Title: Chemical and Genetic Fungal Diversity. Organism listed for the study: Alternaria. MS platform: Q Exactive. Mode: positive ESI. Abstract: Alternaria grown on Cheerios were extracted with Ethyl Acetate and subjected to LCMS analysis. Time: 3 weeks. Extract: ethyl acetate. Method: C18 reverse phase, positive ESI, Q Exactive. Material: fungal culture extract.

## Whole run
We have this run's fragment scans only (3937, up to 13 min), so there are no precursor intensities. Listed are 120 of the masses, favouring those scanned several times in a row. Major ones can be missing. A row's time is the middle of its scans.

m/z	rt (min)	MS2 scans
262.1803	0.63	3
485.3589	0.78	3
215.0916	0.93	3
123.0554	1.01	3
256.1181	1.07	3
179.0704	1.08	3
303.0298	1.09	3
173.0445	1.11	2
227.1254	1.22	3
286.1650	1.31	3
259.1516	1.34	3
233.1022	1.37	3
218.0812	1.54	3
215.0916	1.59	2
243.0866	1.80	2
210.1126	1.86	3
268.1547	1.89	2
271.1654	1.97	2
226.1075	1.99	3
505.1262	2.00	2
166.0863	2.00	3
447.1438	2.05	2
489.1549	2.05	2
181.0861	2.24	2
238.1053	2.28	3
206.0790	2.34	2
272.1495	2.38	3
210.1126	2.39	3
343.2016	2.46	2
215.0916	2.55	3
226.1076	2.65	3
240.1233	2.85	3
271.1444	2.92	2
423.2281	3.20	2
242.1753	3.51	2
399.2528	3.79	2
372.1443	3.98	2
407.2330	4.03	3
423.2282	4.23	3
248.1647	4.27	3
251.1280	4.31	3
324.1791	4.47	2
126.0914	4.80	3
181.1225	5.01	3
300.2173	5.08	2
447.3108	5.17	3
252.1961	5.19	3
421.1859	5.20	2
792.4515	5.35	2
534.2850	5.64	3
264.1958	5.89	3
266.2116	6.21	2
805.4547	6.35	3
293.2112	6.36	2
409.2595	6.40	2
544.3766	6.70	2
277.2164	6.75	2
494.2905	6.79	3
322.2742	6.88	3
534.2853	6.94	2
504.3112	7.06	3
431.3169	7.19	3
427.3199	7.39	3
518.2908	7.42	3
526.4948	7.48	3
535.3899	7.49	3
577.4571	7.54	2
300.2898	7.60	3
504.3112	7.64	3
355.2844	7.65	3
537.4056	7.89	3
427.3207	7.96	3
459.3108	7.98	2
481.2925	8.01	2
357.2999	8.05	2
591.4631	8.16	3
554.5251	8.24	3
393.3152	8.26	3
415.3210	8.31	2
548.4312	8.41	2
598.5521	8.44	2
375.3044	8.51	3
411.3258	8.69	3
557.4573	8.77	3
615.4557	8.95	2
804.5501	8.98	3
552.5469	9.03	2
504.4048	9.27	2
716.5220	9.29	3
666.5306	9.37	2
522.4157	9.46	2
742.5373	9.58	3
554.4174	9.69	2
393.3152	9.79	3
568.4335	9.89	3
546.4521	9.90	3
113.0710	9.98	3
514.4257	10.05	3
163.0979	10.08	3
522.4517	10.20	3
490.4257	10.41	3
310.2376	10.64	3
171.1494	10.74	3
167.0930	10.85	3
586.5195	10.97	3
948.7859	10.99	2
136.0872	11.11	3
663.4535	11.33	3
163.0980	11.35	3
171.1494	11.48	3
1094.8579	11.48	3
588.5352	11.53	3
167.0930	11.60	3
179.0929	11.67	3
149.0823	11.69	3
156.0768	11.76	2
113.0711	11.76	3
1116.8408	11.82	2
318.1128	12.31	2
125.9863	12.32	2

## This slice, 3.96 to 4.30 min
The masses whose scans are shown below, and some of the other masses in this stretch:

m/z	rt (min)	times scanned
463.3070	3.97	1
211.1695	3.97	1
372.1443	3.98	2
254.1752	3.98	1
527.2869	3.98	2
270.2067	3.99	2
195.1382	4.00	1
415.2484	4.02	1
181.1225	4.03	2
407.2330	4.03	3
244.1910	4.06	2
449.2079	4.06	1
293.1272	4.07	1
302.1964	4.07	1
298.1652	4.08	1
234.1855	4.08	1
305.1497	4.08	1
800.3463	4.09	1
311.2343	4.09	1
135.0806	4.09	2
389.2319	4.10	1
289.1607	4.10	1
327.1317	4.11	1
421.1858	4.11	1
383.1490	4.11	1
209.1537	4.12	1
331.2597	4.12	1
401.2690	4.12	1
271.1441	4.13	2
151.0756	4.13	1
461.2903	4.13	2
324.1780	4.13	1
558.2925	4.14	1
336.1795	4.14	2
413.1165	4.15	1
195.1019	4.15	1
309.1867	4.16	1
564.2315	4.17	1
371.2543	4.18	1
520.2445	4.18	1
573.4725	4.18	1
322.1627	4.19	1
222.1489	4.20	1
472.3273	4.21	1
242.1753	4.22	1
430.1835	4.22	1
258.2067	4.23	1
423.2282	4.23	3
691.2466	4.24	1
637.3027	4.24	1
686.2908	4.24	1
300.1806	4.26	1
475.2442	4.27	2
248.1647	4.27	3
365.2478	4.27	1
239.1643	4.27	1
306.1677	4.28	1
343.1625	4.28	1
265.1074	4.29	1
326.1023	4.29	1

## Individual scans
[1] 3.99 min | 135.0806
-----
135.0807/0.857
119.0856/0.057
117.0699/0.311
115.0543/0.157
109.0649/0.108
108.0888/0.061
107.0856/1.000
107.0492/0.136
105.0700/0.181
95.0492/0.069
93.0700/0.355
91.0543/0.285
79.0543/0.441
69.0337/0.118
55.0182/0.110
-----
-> The ion is C9H11O+.
Fragment ions: m/z 55.0182 C3H3O+ (C6H8 lost) | m/z 69.0337 C4H5O+ (C5H6 lost) | m/z 79.0543 C6H7+ (C3H4O lost) | m/z 91.0543 C7H7+ (C2H4O lost) | m/z 93.0700 C7H9+ (C2H2O lost) | m/z 95.0492 C6H7O+ (C3H4 lost) | m/z 105.0700 C8H9+ (CH2O lost) | m/z 107.0492 C7H7O+ (C2H4 lost) | m/z 107.0856 C8H11+ (CO lost) | m/z 109.0649 C7H9O+ (C2H2 lost) | m/z 117.0699 C9H9+ (H2O lost) | m/z 135.0807 C9H11O+ (precursor)

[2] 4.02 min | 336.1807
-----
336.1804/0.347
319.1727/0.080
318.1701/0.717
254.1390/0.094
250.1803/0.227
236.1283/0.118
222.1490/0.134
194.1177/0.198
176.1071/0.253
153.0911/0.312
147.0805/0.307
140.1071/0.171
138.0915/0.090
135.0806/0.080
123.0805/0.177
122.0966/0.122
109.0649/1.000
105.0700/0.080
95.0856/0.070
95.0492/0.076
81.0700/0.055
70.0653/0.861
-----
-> Likely formula C18H25NO5 ([M+H]+, ion C18H26NO5+).
Fragment ions: m/z 70.0653 C4H8N+ | m/z 81.0700 C6H9+ | m/z 95.0492 C6H7O+ | m/z 95.0856 C7H11+ | m/z 105.0700 C8H9+ | m/z 109.0649 C7H9O+ | m/z 122.0966 C8H12N+ | m/z 123.0805 C8H11O+ | m/z 135.0806 C9H11O+ | m/z 138.0915 C8H12NO+ | m/z 140.1071 C8H14NO+ | m/z 147.0805 C10H11O+ | m/z 153.0911 C9H13O2+ | m/z 176.1071 C11H14NO+ | m/z 194.1177 C11H16NO2+ | m/z 222.1490 C13H20NO2+ | m/z 236.1283 C13H18NO3+ | m/z 250.1803 C15H24NO2+ (C3H2O3 lost) | m/z 254.1390 C13H20NO4+ (C5H6O lost) | m/z 318.1701 C18H24NO4+ (H2O lost) | m/z 336.1804 C18H26NO5+ (precursor)

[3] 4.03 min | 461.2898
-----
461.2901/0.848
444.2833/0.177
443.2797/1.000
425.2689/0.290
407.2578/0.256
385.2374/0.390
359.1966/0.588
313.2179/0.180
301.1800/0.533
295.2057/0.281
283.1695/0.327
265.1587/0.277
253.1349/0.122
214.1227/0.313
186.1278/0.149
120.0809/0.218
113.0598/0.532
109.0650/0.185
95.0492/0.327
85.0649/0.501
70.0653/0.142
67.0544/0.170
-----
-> Neutral losses: H2O to 443.2797, 2 H2O to 425.2689, 3 H2O to 407.2578. By mass alone: 120.0809 C8H10N+, 113.0598 C6H9O2+, 109.0650 C7H9O+, 95.0492 C6H7O+, 85.0649 C5H9O+, 70.0653 C4H8N+, 67.0544 C5H7+. Often a marker: 120.0809 (phenylalanine immonium); isomers are possible. Formula: undetermined. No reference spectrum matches.

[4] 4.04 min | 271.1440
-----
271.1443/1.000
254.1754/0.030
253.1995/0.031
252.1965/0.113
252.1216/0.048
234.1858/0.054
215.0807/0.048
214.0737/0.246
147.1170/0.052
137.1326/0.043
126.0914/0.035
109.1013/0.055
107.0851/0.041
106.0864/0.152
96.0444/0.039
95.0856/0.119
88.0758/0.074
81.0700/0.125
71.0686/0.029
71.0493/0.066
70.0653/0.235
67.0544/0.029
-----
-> Likely formula C16H18N2O2 ([M+H]+, ion C16H19N2O2+). This scan alone may not settle the call.
Fragment ions: m/z 67.0544 C5H7+ | m/z 70.0653 C4H8N+ | m/z 71.0493 C4H7O+ | m/z 81.0700 C6H9+ | m/z 88.0758 C4H10NO+ | m/z 95.0856 C7H11+ | m/z 96.0444 C5H6NO+ | m/z 106.0864 C4H12NO2+ | m/z 107.0851 C8H11+ | m/z 109.1013 C8H13+ | m/z 126.0914 C7H12NO+ | m/z 147.1170 C11H15+ | m/z 214.0737 C12H10N2O2+• | m/z 215.0807 C12H11N2O2+ (C4H8 lost) | m/z 271.1443 C16H19N2O2+ (precursor)
Chance of each structure for C16H18N2O2 [M+H]+: Quinolactacin A, CCC(C)C1N=C(O)c2c1n(C)c1ccccc1c2=O, p=29% | Cn1c(=O)c(C2=NCCCCC2)c(O)c2ccccc21 (in silico), p=6% | none of these, p=65%

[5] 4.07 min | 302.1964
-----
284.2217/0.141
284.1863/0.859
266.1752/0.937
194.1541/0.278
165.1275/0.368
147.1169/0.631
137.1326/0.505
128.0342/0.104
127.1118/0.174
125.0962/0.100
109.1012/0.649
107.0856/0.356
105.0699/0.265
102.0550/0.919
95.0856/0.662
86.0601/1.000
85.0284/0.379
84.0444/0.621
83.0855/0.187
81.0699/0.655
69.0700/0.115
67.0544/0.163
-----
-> Likely formula C15H27NO5 ([M+H]+, ion C15H28NO5+).
Fragment ions: m/z 67.0544 C5H7+ | m/z 69.0700 C5H9+ | m/z 81.0699 C6H9+ | m/z 83.0855 C6H11+ | m/z 84.0444 C4H6NO+ | m/z 85.0284 C4H5O2+ | m/z 86.0601 C4H8NO+ | m/z 95.0856 C7H11+ | m/z 102.0550 C4H8NO2+ | m/z 105.0699 C8H9+ | m/z 107.0856 C8H11+ | m/z 109.1012 C8H13+ | m/z 125.0962 C8H13O+ | m/z 127.1118 C8H15O+ | m/z 128.0342 C5H6NO3+ | m/z 137.1326 C10H17+ | m/z 147.1169 C11H15+ | m/z 165.1275 C11H17O+ | m/z 194.1541 C12H20NO+ | m/z 266.1752 C15H24NO3+ (2 H2O lost) | m/z 284.1863 C15H26NO4+ (H2O lost)

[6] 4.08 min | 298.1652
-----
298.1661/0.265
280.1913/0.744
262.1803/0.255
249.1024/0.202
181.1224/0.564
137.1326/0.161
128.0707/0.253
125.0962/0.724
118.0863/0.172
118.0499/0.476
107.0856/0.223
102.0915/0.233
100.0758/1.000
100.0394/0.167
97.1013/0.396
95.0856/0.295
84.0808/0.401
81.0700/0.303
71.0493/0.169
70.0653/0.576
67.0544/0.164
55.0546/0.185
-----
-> The ion is C15H24NO5+.
Fragment ions: m/z 55.0546 C4H7+ | m/z 67.0544 C5H7+ | m/z 70.0653 C4H8N+ | m/z 71.0493 C4H7O+ | m/z 81.0700 C6H9+ | m/z 84.0808 C5H10N+ | m/z 95.0856 C7H11+ | m/z 97.1013 C7H13+ | m/z 100.0394 C4H6NO2+ | m/z 100.0758 C5H10NO+ | m/z 102.0915 C5H12NO+ | m/z 107.0856 C8H11+ | m/z 118.0499 C4H8NO3+ | m/z 118.0863 C5H12NO2+ | m/z 125.0962 C8H13O+ | m/z 128.0707 C6H10NO2+ | m/z 137.1326 C10H17+ | m/z 181.1224 C11H17O2+ | m/z 298.1661 C15H24NO5+ (precursor)

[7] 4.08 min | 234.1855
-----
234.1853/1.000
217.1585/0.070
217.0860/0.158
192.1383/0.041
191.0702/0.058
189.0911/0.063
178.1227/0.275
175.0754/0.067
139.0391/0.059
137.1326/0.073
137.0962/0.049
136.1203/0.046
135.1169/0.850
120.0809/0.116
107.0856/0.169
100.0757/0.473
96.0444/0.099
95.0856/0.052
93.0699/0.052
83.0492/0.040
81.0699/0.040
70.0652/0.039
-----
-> Likely formula C15H23NO ([M+H]+, ion C15H24NO+).
Fragment ions: m/z 70.0652 C4H8N+ | m/z 81.0699 C6H9+ | m/z 83.0492 C5H7O+ | m/z 93.0699 C7H9+ | m/z 95.0856 C7H11+ | m/z 96.0444 C5H6NO+ | m/z 100.0757 C5H10NO+ | m/z 107.0856 C8H11+ | m/z 120.0809 C8H10N+ | m/z 135.1169 C10H15+ (C5H9NO lost) | m/z 137.0962 C9H13O+ (C6H11N lost) | m/z 137.1326 C10H17+ (C5H7NO lost) | m/z 178.1227 C11H16NO+ (C4H8 lost) | m/z 192.1383 C12H18NO+ (C3H6 lost) | m/z 217.1585 C15H21O+ (NH3 lost) | m/z 234.1853 C15H24NO+ (precursor)

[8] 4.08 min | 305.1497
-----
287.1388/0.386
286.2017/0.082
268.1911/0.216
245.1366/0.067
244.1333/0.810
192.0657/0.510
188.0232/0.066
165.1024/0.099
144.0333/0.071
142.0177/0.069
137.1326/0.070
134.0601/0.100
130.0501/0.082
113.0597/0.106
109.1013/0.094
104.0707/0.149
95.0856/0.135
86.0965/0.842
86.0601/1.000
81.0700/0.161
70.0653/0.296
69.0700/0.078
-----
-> Likely formula C16H20N2O4 ([M+H]+, ion C16H21N2O4+).
Fragment ions: m/z 69.0700 C5H9+ | m/z 70.0653 C4H8N+ | m/z 81.0700 C6H9+ | m/z 86.0601 C4H8NO+ | m/z 86.0965 C5H12N+ | m/z 95.0856 C7H11+ | m/z 104.0707 C4H10NO2+ | m/z 109.1013 C8H13+ | m/z 113.0597 C6H9O2+ | m/z 130.0501 C5H8NO3+ | m/z 134.0601 C8H8NO+ | m/z 137.1326 C10H17+ | m/z 165.1024 C9H13N2O+ | m/z 192.0657 C10H10NO3+ | m/z 244.1333 C15H18NO2+ (CH3NO2 lost) | m/z 287.1388 C16H19N2O3+ (H2O lost)

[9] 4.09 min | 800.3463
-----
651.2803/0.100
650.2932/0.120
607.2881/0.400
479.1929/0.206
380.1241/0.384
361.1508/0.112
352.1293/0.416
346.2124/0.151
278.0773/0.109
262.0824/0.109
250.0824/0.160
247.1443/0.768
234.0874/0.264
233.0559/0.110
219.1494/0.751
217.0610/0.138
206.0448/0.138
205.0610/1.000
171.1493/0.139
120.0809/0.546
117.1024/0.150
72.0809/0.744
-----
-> By mass alone: 171.1493 C9H19N2O+, 120.0809 C8H10N+, 117.1024 C5H13N2O+, 72.0809 C4H10N+. Often a marker: 120.0809 (phenylalanine immonium); isomers are possible. Formula: undetermined. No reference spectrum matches.

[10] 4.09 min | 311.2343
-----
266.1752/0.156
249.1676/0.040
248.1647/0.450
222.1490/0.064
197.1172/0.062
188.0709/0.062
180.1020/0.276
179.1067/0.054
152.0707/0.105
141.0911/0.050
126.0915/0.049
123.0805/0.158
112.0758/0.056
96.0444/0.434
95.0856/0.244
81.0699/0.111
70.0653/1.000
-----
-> Tentative composition C17H31N2O3+. Another ion of the same compound would help confirm this.
Fragment ions: m/z 70.0653 C4H8N+ | m/z 81.0699 C6H9+ | m/z 95.0856 C7H11+ | m/z 96.0444 C5H6NO+ | m/z 112.0758 C6H10NO+ | m/z 123.0805 C8H11O+ | m/z 126.0915 C7H12NO+ | m/z 141.0911 C8H13O2+ | m/z 152.0707 C8H10NO2+ | m/z 179.1067 C11H15O2+ | m/z 180.1020 C10H14NO2+ | m/z 197.1172 C11H17O3+ | m/z 222.1490 C13H20NO2+ (C4H11NO lost) | m/z 248.1647 C15H22NO2+ | m/z 266.1752 C15H24NO3+ (C2H7N lost)

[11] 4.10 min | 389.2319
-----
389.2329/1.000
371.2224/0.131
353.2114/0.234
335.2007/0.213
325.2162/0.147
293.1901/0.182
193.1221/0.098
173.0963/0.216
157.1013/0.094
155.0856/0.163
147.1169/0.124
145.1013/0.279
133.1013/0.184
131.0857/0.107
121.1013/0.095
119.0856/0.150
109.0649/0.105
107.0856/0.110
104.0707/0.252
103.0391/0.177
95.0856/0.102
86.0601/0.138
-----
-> Neutral losses: H2O to 371.2224, 2 H2O to 353.2114, 3 H2O to 335.2007, CH2O2 + H2O to 325.2162. By mass alone: 157.1013 C12H13+, 155.0856 C12H11+, 147.1169 C11H15+, 145.1013 C11H13+, 133.1013 C10H13+, 131.0857 C10H11+, 121.1013 C9H13+, 119.0856 C9H11+, 109.0649 C7H9O+, 107.0856 C8H11+, 104.0707 C4H10NO2+, 103.0391 C4H7O3+, 95.0856 C7H11+, 86.0601 C4H8NO+. Formula: undetermined. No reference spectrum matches.

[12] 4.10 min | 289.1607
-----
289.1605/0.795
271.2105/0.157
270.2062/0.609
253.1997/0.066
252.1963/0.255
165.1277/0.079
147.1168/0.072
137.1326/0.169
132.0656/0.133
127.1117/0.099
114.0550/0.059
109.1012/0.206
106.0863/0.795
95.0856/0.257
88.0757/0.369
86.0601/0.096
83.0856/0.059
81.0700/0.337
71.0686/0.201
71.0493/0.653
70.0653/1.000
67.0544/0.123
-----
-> By mass alone: 165.1277 C11H17O+, 147.1168 C11H15+, 137.1326 C10H17+, 127.1117 C8H15O+, 109.1012 C8H13+, 106.0863 C4H12NO2+, 95.0856 C7H11+, 88.0757 C4H10NO+, 86.0601 C4H8NO+, 83.0856 C6H11+, 81.0700 C6H9+, 71.0493 C4H7O+, 70.0653 C4H8N+, 67.0544 C5H7+. Often a marker: 70.0653 (proline immonium); isomers are possible. Formula: undetermined. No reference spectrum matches.

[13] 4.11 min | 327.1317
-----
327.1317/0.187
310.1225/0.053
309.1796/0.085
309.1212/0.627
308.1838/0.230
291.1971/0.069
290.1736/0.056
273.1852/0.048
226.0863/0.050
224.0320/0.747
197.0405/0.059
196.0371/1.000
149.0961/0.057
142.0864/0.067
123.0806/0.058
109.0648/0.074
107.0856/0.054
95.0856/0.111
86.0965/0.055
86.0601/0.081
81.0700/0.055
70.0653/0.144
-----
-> Elutes with scan 8, and together they fit one molecule, C16H20N2O4, as [M+H]+ there and [M+Na]+ here. The ion is then C16H20N2NaO4+.
Fragment ions: m/z 70.0653 C4H8N+ | m/z 81.0700 C6H9+ | m/z 86.0601 C4H8NO+ | m/z 86.0965 C5H12N+ | m/z 95.0856 C7H11+ | m/z 107.0856 C8H11+ | m/z 109.0648 C7H9O+ | m/z 123.0806 C8H11O+ | m/z 142.0864 C7H12NO2+ | m/z 149.0961 C10H13O+ | m/z 196.0371 C10H7NNaO2+ | m/z 224.0320 C11H7NNaO3+ | m/z 226.0863 C14H12NO2+ | m/z 309.1212 C16H18N2NaO3+ (H2O lost) | m/z 327.1317 C16H20N2NaO4+ (precursor)

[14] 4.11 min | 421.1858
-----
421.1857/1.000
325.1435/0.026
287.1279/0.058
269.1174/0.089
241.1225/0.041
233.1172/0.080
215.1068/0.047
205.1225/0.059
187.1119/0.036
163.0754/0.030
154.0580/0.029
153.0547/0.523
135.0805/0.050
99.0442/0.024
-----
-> Likely formula C22H28O8 ([M+H]+, ion C22H29O8+).
Fragment ions: m/z 99.0442 C5H7O2+ | m/z 135.0805 C9H11O+ | m/z 153.0547 C8H9O3+ | m/z 163.0754 C10H11O2+ | m/z 187.1119 C13H15O+ | m/z 205.1225 C13H17O2+ | m/z 215.1068 C14H15O2+ | m/z 233.1172 C14H17O3+ | m/z 241.1225 C16H17O2+ | m/z 269.1174 C17H17O3+ | m/z 287.1279 C17H19O4+ | m/z 325.1435 C20H21O4+ | m/z 421.1857 C22H29O8+ (precursor)
Chance of each structure for C22H28O8 [M+H]+: Emerone A, Cc1oc(=O)c2c(c1C)OC1(C)C(O)C(=O)C3(O)C(C)(C)C(=O)CC3(O)C(C)C1C2, p=8% | Aspertetranone C, Cc1oc(=O)c2c(c1C)OC1(C)C(C2)C(C)C2(O)CC(=O)C(C)(C)C(=O)C2(O)C1O, p=7% | none of these, p=85%

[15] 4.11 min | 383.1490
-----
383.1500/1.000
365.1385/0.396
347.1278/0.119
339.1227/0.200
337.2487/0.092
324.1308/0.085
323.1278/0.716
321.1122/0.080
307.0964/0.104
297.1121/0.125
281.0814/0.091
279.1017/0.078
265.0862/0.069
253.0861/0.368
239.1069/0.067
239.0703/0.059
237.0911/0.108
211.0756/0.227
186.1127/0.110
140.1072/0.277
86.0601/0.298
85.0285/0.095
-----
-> Likely formula C22H22O6 ([M+H]+, ion C22H23O6+).
Fragment ions: m/z 85.0285 C4H5O2+ | m/z 211.0756 C14H11O2+ | m/z 237.0911 C16H13O2+ | m/z 239.0703 C15H11O3+ | m/z 239.1069 C16H15O2+ | m/z 253.0861 C16H13O3+ | m/z 265.0862 C17H13O3+ | m/z 279.1017 C18H15O3+ | m/z 281.0814 C17H13O4+ | m/z 297.1121 C18H17O4+ (C4H6O2 lost) | m/z 307.0964 C19H15O4+ (C3H8O2 lost) | m/z 321.1122 C20H17O4+ (C2H6O2 lost) | m/z 323.1278 C20H19O4+ (C2H4O2 lost) | m/z 339.1227 C20H19O5+ (C2H4O lost) | m/z 347.1278 C22H19O4+ (2 H2O lost) | m/z 365.1385 C22H21O5+ (H2O lost) | m/z 383.1500 C22H23O6+ (precursor)
Chance of each structure for C22H22O6 [M+H]+: CCc1ccc(O)c2c1CC1CC3CC(=O)C(C(C)=O)C(=O)C3C(=O)C1C2=O, p=7% | CC(=O)C1(C(C)=O)CC2=CC(=O)C34CC(C(C)=O)(C(C)=O)CC3=CC(=O)C24C1, p=6% | none of these, p=87%

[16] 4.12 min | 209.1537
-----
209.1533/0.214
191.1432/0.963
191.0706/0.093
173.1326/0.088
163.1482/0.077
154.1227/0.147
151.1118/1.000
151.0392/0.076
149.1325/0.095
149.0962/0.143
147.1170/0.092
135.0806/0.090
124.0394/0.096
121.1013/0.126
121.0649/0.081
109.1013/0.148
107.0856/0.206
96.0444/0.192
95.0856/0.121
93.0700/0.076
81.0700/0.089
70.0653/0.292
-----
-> Level 4: C13H21O2+.
Fragment ions: m/z 81.0700 C6H9+ | m/z 93.0700 C7H9+ | m/z 95.0856 C7H11+ | m/z 107.0856 C8H11+ | m/z 109.1013 C8H13+ | m/z 121.0649 C8H9O+ (C5H12O lost) | m/z 121.1013 C9H13+ (C4H8O2 lost) | m/z 135.0806 C9H11O+ (C4H10O lost) | m/z 147.1170 C11H15+ (C2H6O2 lost) | m/z 149.0962 C10H13O+ (C3H8O lost) | m/z 149.1325 C11H17+ (C2H4O2 lost) | m/z 151.1118 C10H15O+ (C3H6O lost) | m/z 163.1482 C12H19+ (CH2O2 lost) | m/z 173.1326 C13H17+ (2 H2O lost) | m/z 191.1432 C13H19O+ (H2O lost) | m/z 209.1533 C13H21O2+ (precursor)

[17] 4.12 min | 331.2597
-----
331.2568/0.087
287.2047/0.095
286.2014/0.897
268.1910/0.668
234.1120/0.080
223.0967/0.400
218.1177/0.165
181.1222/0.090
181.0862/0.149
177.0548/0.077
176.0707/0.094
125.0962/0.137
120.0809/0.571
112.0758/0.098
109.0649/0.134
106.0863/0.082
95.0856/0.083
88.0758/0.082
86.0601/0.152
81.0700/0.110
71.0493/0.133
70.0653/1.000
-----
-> Neutral losses: C2H7N to 286.2014. By mass alone: 125.0962 C8H13O+, 120.0809 C8H10N+, 112.0758 C6H10NO+, 109.0649 C7H9O+, 106.0863 C4H12NO2+, 95.0856 C7H11+, 88.0758 C4H10NO+, 86.0601 C4H8NO+, 81.0700 C6H9+, 71.0493 C4H7O+, 70.0653 C4H8N+. Often a marker: 120.0809 (phenylalanine immonium), 70.0653 (proline immonium); isomers are possible. Candidate ion formulas, none certain: C17H35N2O4+ 0.14. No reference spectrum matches.

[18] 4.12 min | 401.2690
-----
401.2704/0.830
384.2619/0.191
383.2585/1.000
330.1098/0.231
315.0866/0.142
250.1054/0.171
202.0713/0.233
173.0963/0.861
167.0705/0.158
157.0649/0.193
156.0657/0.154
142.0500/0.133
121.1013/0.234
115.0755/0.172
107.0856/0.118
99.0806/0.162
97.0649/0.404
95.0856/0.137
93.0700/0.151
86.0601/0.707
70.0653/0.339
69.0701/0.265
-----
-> Neutral losses: H2O to 383.2585. By mass alone: 167.0705 C9H11O3+, 156.0657 C7H10NO3+, 142.0500 C6H8NO3+, 121.1013 C9H13+, 115.0755 C6H11O2+, 107.0856 C8H11+, 99.0806 C6H11O+, 97.0649 C6H9O+, 95.0856 C7H11+, 93.0700 C7H9+, 86.0601 C4H8NO+, 70.0653 C4H8N+, 69.0701 C5H9+. Often a marker: 70.0653 (proline immonium); isomers are possible. Formula: undetermined. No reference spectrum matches.

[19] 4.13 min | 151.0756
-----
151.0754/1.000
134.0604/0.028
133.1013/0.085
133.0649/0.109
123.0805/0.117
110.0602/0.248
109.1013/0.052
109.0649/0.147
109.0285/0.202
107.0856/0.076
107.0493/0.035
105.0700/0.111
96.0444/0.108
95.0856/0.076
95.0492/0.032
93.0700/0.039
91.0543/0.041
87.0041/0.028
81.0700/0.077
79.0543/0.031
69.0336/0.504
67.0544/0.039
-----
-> The ion is C9H11O2+.
Fragment ions: m/z 67.0544 C5H7+ (C4H4O2 lost) | m/z 69.0336 C4H5O+ (C5H6O lost) | m/z 79.0543 C6H7+ (C3H4O2 lost) | m/z 81.0700 C6H9+ (C3H2O2 lost) | m/z 91.0543 C7H7+ (C2H4O2 lost) | m/z 93.0700 C7H9+ (C2H2O2 lost) | m/z 95.0492 C6H7O+ (C3H4O lost) | m/z 95.0856 C7H11+ (C2O2 lost) | m/z 105.0700 C8H9+ (CH2O2 lost) | m/z 107.0493 C7H7O+ (C2H4O lost) | m/z 107.0856 C8H11+ (CO2 lost) | m/z 109.0285 C6H5O2+ (C3H6 lost) | m/z 109.0649 C7H9O+ (C2H2O lost) | m/z 123.0805 C8H11O+ (CO lost) | m/z 133.0649 C9H9O+ (H2O lost) | m/z 151.0754 C9H11O2+ (precursor)

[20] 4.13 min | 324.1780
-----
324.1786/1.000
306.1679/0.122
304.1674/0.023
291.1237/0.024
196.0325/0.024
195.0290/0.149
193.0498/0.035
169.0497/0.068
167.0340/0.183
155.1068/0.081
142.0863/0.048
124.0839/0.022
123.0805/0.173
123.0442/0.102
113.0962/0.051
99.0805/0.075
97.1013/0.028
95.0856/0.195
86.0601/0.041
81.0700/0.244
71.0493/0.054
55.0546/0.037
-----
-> Elutes with scan 5, and together they fit one molecule, C15H27NO5, as [M+H]+ there and [M+Na]+ here. That would make the ion C15H27NNaO5+.
Fragment ions: m/z 55.0546 C4H7+ | m/z 71.0493 C4H7O+ | m/z 81.0700 C6H9+ | m/z 86.0601 C4H8NO+ | m/z 95.0856 C7H11+ | m/z 97.1013 C7H13+ | m/z 99.0805 C6H11O+ | m/z 113.0962 C7H13O+ | m/z 123.0442 C7H7O2+ | m/z 123.0805 C8H11O+ | m/z 142.0863 C7H12NO2+ | m/z 155.1068 C9H15O2+ | m/z 167.0340 C8H7O4+ | m/z 169.0497 C8H9O4+ | m/z 306.1679 C15H25NNaO4+ (H2O lost) | m/z 324.1786 C15H27NNaO5+ (precursor)

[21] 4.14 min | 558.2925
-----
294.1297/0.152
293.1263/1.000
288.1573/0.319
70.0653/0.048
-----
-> Formula: undetermined. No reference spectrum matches.

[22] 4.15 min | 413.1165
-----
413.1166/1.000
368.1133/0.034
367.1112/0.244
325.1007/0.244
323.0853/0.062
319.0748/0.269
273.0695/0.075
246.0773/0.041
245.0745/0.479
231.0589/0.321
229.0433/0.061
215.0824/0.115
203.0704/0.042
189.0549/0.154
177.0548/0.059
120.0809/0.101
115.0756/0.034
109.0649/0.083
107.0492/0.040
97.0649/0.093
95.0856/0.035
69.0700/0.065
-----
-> Neutral losses: CH2O2 to 367.1112. Candidate ion formulas, none certain: C21H21N2O5S+ 0.88; C15H22N2NaO10+ 0.09. If right, neutral C21H20N2O5S, [M+H]+. If C21H21N2O5S+: assigned product ions: 367.1112 C20H19N2O3S+, 325.1007 C18H17N2O2S+, 323.0853 C18H15N2O2S+, 319.0748 C15H15N2O4S+, 273.0695 C14H13N2O2S+, 245.0745 C13H13N2OS+, 231.0589 C12H11N2OS+, 229.0433 C12H9N2OS+, 215.0824 C12H11N2O2+, 203.0704 C12H11O3+, 189.0549 C11H9O3+, 177.0548 C10H9O3+, 120.0809 C8H10N+, 115.0756 C6H11O2+, 109.0649 C7H9O+, 107.0492 C7H7O+, 97.0649 C6H9O+, 95.0856 C7H11+, 69.0700 C5H9+. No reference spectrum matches.

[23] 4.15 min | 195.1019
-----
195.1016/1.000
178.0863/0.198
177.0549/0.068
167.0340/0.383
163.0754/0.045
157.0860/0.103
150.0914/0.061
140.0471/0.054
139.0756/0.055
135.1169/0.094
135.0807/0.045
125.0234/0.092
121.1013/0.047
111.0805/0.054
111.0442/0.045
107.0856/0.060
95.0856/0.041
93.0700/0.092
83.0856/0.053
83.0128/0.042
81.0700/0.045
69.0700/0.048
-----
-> Tentative composition C11H15O3+.
Fragment ions: m/z 69.0700 C5H9+ | m/z 81.0700 C6H9+ | m/z 83.0128 C4H3O2+ | m/z 83.0856 C6H11+ | m/z 93.0700 C7H9+ | m/z 95.0856 C7H11+ | m/z 107.0856 C8H11+ (C3H4O3 lost) | m/z 111.0442 C6H7O2+ (C5H8O lost) | m/z 111.0805 C7H11O+ (C4H4O2 lost) | m/z 121.1013 C9H13+ (C2H2O3 lost) | m/z 125.0234 C6H5O3+ (C5H10 lost) | m/z 135.0807 C9H11O+ (C2H4O2 lost) | m/z 139.0756 C8H11O2+ (C3H4O lost) | m/z 140.0471 C7H8O3+• | m/z 157.0860 C8H13O3+ (C3H2 lost) | m/z 163.0754 C10H11O2+ (CH4O lost) | m/z 195.1016 C11H15O3+ (precursor)

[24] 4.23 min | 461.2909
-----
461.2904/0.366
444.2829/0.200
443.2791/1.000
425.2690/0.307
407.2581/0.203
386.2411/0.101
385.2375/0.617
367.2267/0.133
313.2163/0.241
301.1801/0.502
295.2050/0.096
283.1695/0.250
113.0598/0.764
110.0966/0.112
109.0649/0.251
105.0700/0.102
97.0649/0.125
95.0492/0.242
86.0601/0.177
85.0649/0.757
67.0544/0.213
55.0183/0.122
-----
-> Likely formula C27H40O6 ([M+H]+, ion C27H41O6+).
Fragment ions: m/z 55.0183 C3H3O+ | m/z 67.0544 C5H7+ | m/z 85.0649 C5H9O+ | m/z 95.0492 C6H7O+ | m/z 97.0649 C6H9O+ | m/z 105.0700 C8H9+ | m/z 109.0649 C7H9O+ | m/z 113.0598 C6H9O2+ | m/z 283.1695 C19H23O2+ | m/z 295.2050 C21H27O+ | m/z 301.1801 C19H25O3+ | m/z 313.2163 C21H29O2+ | m/z 367.2267 C24H31O3+ | m/z 385.2375 C24H33O4+ (C3H8O2 lost) | m/z 407.2581 C27H35O3+ (3 H2O lost) | m/z 425.2690 C27H37O4+ (2 H2O lost) | m/z 443.2791 C27H39O5+ (H2O lost) | m/z 461.2904 C27H41O6+ (precursor)

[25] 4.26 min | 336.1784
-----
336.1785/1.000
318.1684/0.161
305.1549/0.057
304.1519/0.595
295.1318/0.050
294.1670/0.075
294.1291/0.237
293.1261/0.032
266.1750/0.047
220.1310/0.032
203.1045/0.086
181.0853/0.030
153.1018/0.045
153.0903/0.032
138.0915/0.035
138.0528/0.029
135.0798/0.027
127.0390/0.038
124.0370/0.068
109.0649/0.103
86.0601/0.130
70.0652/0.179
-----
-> Tentative composition C16H27NNaO5+. Another ion of the same compound would help confirm this.
Fragment ions: m/z 70.0652 C4H8N+ | m/z 86.0601 C4H8NO+ | m/z 109.0649 C7H9O+ | m/z 124.0370 C4H7NNaO2+ | m/z 127.0390 C6H7O3+ | m/z 135.0798 C9H11O+ | m/z 138.0528 C5H9NNaO2+ | m/z 138.0915 C8H12NO+ | m/z 153.0903 C9H13O2+ | m/z 181.0853 C10H13O3+ | m/z 203.1045 C11H16NaO2+ | m/z 220.1310 C11H19NNaO2+ | m/z 266.1750 C15H24NO3+ (CH3NaO2 lost) | m/z 294.1670 C14H25NNaO4+ (C2H2O lost) | m/z 304.1519 C15H23NNaO4+ (CH4O lost) | m/z 318.1684 C16H25NNaO4+ (H2O lost) | m/z 336.1785 C16H27NNaO5+ (precursor)

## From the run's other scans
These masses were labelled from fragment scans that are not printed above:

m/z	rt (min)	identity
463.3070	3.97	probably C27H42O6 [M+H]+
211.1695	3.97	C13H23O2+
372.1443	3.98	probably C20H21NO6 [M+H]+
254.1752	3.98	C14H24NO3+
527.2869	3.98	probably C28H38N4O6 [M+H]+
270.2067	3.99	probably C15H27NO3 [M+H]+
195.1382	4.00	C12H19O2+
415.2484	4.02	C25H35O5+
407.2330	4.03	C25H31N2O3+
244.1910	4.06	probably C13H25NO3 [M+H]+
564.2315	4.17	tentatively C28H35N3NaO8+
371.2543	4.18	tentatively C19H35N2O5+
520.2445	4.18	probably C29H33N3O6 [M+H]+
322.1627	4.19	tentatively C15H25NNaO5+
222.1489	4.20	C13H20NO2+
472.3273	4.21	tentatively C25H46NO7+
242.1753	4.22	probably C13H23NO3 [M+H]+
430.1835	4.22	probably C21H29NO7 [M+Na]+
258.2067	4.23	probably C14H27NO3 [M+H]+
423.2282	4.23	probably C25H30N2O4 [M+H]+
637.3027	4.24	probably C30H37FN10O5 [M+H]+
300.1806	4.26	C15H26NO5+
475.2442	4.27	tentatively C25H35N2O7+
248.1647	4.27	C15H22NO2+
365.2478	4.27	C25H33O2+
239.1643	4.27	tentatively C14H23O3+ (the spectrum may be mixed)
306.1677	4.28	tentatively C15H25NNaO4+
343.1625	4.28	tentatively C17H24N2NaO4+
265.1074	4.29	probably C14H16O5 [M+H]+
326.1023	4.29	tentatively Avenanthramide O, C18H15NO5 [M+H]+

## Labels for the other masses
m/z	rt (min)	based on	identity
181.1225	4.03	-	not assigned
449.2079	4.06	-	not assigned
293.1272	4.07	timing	probably [M+Na]+ of the molecule that gives 271.1441 (C16H18N2O2)
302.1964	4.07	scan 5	probably C15H27NO5 [M+H]+
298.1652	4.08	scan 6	C15H24NO5+
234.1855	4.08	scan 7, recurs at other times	probably C15H23NO [M+H]+ (perhaps background, or a peak's tail)
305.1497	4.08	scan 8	probably C16H20N2O4 [M+H]+
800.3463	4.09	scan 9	not assigned
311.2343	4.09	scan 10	tentatively C17H31N2O3+
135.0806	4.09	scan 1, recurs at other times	C9H11O+ (perhaps background, or a peak's tail)
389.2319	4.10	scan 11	not assigned
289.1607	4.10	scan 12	not assigned
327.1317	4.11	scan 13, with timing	probably [M+Na]+ of the molecule that gives 305.1497 (C16H20N2O4)
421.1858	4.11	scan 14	probably C22H28O8 [M+H]+
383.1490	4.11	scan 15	probably C22H22O6 [M+H]+
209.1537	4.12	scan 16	C13H21O2+
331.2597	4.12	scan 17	not assigned
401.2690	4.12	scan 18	not assigned
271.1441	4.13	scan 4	probably C16H18N2O2 [M+H]+
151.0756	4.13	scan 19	C9H11O2+
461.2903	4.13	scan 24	probably C27H40O6 [M+H]+
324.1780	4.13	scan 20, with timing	probably [M+Na]+ of the molecule that gives 302.1964 (C15H27NO5)
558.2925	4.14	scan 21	not assigned
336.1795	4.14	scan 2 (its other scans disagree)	probably C18H25NO5 [M+H]+
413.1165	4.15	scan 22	not assigned
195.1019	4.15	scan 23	tentatively C11H15O3+
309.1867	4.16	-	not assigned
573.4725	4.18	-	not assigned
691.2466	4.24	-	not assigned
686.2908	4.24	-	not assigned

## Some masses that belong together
- At 4.07 min, 2 masses probably come from one molecule, C15H27NO5: 302.1964 [M+H]+ and 324.1780 [M+Na]+.
- At 4.08 min, 2 masses probably come from one molecule, C16H20N2O4: 305.1497 [M+H]+ and 327.1317 [M+Na]+.
- At 4.13 min, 2 masses probably come from one molecule, C16H18N2O2: 271.1441 [M+H]+ and 293.1272 [M+Na]+.